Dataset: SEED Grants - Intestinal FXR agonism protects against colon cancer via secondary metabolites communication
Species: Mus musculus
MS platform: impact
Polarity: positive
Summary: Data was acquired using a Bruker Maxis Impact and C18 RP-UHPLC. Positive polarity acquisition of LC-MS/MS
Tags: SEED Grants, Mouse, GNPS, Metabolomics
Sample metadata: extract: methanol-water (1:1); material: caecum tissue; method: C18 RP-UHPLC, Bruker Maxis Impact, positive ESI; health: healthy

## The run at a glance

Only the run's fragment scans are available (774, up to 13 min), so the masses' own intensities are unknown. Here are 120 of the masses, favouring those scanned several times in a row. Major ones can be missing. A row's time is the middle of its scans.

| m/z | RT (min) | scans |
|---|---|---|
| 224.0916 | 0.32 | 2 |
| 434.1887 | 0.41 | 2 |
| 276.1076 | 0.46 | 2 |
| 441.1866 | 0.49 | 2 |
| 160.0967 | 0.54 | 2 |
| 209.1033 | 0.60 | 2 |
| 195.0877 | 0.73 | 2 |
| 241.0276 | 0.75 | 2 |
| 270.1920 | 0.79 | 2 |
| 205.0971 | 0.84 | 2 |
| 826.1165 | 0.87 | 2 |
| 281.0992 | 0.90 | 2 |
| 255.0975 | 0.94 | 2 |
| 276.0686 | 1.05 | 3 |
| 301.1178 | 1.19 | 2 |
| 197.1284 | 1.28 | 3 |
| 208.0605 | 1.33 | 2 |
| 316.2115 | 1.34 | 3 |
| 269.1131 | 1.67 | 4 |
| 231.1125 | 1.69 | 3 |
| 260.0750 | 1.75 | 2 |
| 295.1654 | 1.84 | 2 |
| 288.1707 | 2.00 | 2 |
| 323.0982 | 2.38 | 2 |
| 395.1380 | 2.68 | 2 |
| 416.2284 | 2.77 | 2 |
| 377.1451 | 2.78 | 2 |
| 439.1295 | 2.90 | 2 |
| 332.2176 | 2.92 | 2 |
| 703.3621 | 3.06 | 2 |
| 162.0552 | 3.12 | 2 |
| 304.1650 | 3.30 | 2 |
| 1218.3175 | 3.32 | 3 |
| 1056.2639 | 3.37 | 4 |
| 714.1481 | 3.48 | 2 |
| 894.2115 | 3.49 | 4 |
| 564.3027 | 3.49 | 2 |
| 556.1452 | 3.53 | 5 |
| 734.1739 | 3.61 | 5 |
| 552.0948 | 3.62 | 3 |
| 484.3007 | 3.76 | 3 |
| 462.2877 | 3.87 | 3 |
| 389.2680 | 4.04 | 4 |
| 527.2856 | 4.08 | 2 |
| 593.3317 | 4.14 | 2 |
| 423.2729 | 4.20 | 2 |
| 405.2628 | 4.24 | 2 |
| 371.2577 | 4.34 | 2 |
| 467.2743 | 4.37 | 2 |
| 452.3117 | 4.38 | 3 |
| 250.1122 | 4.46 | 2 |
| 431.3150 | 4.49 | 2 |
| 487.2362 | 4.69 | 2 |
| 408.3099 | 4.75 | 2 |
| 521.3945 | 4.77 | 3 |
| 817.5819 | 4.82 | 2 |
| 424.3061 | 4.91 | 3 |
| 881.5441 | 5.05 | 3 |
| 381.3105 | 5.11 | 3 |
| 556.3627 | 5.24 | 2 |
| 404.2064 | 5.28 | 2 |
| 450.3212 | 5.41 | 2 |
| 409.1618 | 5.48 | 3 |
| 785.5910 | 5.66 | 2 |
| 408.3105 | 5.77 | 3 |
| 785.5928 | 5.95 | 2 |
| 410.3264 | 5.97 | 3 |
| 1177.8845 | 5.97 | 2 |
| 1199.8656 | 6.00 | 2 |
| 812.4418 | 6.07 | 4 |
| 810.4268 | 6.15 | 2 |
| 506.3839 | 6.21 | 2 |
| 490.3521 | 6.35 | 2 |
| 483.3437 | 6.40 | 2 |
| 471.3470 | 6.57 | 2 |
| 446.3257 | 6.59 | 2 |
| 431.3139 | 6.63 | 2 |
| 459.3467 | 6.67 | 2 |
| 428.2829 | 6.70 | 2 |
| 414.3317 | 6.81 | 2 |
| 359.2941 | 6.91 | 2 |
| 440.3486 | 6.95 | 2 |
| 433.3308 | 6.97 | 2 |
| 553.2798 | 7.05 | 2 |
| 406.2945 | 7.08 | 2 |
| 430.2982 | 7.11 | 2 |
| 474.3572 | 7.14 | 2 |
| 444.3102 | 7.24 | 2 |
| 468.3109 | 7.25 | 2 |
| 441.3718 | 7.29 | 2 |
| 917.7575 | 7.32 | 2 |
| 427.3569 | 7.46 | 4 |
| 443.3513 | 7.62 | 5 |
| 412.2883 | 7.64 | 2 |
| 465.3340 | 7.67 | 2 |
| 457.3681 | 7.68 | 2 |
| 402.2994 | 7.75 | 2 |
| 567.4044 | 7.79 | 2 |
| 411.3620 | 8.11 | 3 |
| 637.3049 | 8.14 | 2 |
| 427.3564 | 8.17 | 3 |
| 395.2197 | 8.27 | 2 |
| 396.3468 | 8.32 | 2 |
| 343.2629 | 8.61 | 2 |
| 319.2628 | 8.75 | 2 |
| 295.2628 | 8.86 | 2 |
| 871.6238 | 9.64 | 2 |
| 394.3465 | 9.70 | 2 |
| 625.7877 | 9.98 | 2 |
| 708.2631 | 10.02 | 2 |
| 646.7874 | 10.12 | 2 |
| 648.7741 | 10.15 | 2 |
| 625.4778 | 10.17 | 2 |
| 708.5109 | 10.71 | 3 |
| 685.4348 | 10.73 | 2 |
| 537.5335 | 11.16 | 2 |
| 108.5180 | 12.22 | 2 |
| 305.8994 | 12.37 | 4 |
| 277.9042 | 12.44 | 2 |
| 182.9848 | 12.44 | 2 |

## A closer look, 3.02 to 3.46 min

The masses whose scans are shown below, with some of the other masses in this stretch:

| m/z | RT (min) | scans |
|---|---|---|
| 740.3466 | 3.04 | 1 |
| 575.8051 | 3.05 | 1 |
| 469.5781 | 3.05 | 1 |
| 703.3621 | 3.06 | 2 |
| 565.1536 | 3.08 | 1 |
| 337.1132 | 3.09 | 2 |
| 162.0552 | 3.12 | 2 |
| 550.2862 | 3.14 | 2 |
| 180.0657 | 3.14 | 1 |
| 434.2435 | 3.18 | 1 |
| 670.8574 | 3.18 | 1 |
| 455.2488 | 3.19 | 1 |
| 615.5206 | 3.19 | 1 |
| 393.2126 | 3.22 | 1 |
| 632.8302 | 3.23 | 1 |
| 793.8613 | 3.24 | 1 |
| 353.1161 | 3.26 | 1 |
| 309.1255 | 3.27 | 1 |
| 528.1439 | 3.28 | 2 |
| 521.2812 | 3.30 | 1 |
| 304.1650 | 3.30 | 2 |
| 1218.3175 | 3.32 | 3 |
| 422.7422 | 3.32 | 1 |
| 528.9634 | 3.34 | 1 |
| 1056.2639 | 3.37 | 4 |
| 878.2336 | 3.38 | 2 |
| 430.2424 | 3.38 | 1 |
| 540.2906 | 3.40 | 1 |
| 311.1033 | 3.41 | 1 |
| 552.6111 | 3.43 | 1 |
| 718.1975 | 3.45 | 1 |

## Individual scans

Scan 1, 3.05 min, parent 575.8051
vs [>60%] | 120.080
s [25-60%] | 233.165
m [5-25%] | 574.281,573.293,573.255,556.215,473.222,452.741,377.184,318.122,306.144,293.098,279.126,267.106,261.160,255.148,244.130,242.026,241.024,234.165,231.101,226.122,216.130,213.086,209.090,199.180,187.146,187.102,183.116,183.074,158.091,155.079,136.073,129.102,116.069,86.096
Small ions: 120.080 C8H10N+, 86.096 C5H12N+. Possible markers: 120.080 (phenylalanine immonium), 86.096 (leucine or isoleucine immonium).

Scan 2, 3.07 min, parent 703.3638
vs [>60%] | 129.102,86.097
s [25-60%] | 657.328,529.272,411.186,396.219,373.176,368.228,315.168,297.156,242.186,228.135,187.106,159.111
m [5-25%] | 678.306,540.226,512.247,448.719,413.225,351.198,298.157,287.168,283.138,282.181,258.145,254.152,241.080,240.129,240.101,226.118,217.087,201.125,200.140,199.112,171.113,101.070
Small ions: 171.113 C8H15N2O2+, 129.102 C6H13N2O+, 86.097 C5H12N+. Possible markers: 86.097 (leucine or isoleucine immonium).

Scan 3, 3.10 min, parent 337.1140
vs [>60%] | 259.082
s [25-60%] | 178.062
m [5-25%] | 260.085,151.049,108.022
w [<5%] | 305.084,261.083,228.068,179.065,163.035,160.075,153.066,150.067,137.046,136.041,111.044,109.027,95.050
Tentative formulas, best first: C14H17N4O6+, score 0.31.

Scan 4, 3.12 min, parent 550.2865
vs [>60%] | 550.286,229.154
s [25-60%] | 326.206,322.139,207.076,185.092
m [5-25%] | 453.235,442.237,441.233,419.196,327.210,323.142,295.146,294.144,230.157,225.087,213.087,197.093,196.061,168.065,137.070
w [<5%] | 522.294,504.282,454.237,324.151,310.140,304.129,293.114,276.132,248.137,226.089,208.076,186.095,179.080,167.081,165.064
C26H40N5O8+; most likely C26H39N5O8 as [M+H]+. No structure assigned.
Peak assignments: m/z 137.070 C7H9N2O+; m/z 167.081 C8H11N2O2+; m/z 168.065 C8H10NO3+; m/z 185.092 C8H13N2O3+; m/z 196.061 C9H10NO4+; m/z 197.093 C9H13N2O3+; m/z 207.076 C10H11N2O3+; m/z 208.076 C14H10NO+; m/z 213.087 C9H13N2O4+; m/z 225.087 C10H13N2O4+; m/z 229.154 C11H21N2O3+; m/z 310.140 C14H20N3O5+; m/z 322.139 C15H20N3O5+; m/z 419.196 C25H27N2O4+; m/z 441.233 C20H33N4O7+; m/z 453.235 C21H33N4O7+ (C5H7NO lost); m/z 504.282 C25H38N5O6+ (CH2O2 lost); m/z 522.294 C25H40N5O7+ (CO lost); m/z 550.286 C26H40N5O8+ precursor

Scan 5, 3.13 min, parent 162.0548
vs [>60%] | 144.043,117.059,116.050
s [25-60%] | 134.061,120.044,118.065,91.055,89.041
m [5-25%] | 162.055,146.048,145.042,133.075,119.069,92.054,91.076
The ion is C9H8NO2+. A better scan would help confirm this.

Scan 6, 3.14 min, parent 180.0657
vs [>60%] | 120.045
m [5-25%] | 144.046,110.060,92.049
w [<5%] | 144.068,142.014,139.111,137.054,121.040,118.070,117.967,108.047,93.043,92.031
C9H10NO3+; most likely C9H9NO3 as [M+H]+. No structure assigned.
Peak assignments: m/z 92.049 C6H6N+ (C3H4O3 lost); m/z 110.060 C6H8NO+ (C3H2O2 lost); m/z 120.045 C7H6NO+ (C2H4O2 lost)
Chance of each structure for C9H9NO3 [M+H]+: 0.22 N-Acetylanthranilic acid, CC(=O)Nc1ccccc1C(=O)O; 0.08 Methyl N-formylanthranilate, COC(=O)c1ccccc1NC=O; 0.70 not listed

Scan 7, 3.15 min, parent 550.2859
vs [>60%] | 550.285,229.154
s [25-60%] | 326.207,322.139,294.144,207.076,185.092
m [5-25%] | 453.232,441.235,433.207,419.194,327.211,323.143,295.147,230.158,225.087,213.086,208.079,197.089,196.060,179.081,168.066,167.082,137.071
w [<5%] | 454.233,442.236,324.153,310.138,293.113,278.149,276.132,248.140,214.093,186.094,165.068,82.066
C26H40N5O8+; most likely C26H39N5O8 as [M+H]+. No structure assigned.
Peak assignments: m/z 137.071 C7H9N2O+; m/z 167.082 C8H11N2O2+; m/z 168.066 C8H10NO3+; m/z 179.081 C9H11N2O2+; m/z 185.092 C8H13N2O3+; m/z 196.060 C9H10NO4+; m/z 207.076 C10H11N2O3+; m/z 213.086 C9H13N2O4+; m/z 225.087 C10H13N2O4+; m/z 229.154 C11H21N2O3+; m/z 278.149 C14H20N3O3+; m/z 294.144 C14H20N3O4+; m/z 322.139 C15H20N3O5+; m/z 326.207 C16H28N3O4+; m/z 433.207 C21H29N4O6+; m/z 441.235 C20H33N4O7+; m/z 550.285 C26H40N5O8+ precursor

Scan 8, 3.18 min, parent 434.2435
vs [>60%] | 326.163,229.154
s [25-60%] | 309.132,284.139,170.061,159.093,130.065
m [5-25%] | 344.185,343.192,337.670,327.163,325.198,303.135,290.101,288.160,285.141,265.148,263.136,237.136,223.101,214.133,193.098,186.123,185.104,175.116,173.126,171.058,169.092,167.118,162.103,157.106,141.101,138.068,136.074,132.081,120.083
Small ions: 167.118 C9H15N2O+, 162.103 C9H12N3+, 132.081 C9H10N+, 130.065 C9H8N+. Possible markers: 130.065 (indole methylene).

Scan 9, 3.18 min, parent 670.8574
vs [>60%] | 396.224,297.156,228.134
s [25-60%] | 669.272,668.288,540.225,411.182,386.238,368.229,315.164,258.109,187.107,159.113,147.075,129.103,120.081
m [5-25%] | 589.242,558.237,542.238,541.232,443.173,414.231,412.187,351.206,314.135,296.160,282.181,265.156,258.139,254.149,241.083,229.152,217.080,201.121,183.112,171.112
Small ions: 159.113 C7H15N2O2+, 120.081 C8H10N+. Possible markers: 120.081 (phenylalanine immonium).

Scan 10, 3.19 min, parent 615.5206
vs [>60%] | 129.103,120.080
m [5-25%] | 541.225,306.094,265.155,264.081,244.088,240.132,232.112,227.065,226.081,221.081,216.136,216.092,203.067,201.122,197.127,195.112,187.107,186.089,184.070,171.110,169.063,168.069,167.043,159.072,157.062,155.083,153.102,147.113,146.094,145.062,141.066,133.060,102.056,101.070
Small ions: 153.102 C8H13N2O+, 147.113 C6H15N2O2+, 141.066 C6H9N2O2+, 129.103 C6H13N2O+, 101.070 C4H9N2O+.

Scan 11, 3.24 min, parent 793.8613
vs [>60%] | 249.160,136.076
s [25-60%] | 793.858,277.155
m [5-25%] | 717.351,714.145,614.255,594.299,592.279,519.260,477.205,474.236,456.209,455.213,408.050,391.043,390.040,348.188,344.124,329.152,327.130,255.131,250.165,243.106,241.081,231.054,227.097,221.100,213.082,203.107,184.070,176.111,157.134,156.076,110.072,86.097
Small ions: 157.134 C8H17N2O+, 156.076 C6H10N3O2+, 136.076 C8H10NO+, 86.097 C5H12N+. Possible markers: 136.076 (tyrosine immonium).

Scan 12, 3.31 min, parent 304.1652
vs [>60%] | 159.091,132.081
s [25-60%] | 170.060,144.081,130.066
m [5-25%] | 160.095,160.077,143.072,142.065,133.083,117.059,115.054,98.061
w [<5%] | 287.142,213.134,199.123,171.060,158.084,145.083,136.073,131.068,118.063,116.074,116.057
[M+H]+ of C16H21N3O3; a weak lead is tryptophylvaline, CC(C)C(NC(=O)C(N)Cc1c[nH]c2ccccc12)C(=O)O or something close to it. Class: Carboxylic acids and derivatives.
Peak assignments: m/z 98.061 C5H8NO+; m/z 115.054 C9H7+; m/z 130.066 C9H8N+; m/z 132.081 C9H10N+; m/z 142.065 C10H8N+; m/z 144.081 C10H10N+; m/z 159.091 C10H11N2+; m/z 170.060 C11H8NO+
Chance of each structure for C16H21N3O3 [M+H]+: 0.41 tryptophylvaline, CC(C)C(NC(=O)C(N)Cc1c[nH]c2ccccc12)C(=O)O; 0.59 not listed

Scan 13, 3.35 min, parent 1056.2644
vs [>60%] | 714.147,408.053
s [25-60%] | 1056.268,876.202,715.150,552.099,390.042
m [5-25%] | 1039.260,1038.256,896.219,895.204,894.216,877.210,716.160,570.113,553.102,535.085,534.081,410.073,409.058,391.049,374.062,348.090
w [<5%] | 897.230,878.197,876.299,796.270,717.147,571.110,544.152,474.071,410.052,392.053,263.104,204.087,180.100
Neutral losses: H2O to 1038.256, C6H12O6 to 876.202.

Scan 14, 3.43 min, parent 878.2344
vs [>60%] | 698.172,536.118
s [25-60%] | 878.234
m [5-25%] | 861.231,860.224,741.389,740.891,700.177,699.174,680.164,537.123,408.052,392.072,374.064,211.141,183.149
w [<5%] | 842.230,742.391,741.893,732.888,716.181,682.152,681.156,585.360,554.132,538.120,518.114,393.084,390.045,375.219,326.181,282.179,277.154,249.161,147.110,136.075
Neutral losses: H2O to 860.224, C6H12O6 to 698.172.

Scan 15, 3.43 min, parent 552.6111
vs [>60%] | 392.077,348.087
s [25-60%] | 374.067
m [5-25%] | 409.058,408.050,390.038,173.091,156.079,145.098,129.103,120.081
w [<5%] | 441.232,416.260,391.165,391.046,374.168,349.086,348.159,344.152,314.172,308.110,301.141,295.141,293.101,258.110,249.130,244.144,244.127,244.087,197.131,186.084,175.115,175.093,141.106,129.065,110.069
Small ions: 145.098 C6H13N2O2+, 120.081 C8H10N+.

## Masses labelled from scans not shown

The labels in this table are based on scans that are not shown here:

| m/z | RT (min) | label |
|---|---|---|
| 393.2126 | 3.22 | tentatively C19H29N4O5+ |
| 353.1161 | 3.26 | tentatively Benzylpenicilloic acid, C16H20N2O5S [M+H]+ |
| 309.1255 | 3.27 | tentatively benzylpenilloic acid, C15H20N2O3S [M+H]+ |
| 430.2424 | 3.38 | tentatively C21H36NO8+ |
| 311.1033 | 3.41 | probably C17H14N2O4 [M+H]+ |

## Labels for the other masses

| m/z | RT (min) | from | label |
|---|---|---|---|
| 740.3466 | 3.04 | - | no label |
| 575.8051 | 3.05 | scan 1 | no label |
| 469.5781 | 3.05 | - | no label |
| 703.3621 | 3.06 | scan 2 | no label |
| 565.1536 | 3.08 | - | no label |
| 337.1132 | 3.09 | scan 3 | no label |
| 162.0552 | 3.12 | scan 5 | probably C9H8NO2+ |
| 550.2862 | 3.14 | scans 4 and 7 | probably C26H39N5O8 [M+H]+ |
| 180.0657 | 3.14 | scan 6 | probably C9H9NO3 [M+H]+ |
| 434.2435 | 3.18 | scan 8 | no label |
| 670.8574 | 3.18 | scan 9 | no label |
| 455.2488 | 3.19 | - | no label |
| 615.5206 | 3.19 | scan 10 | no label |
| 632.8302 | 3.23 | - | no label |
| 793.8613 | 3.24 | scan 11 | no label |
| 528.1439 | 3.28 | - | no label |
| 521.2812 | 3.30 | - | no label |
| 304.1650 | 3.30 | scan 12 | tentatively tryptophylvaline or an isomer, C16H21N3O3 [M+H]+ |
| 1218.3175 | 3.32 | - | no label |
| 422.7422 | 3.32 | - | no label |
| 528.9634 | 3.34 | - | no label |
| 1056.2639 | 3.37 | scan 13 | no label |
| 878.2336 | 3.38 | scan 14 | no label |
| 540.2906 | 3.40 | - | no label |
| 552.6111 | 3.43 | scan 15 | no label |
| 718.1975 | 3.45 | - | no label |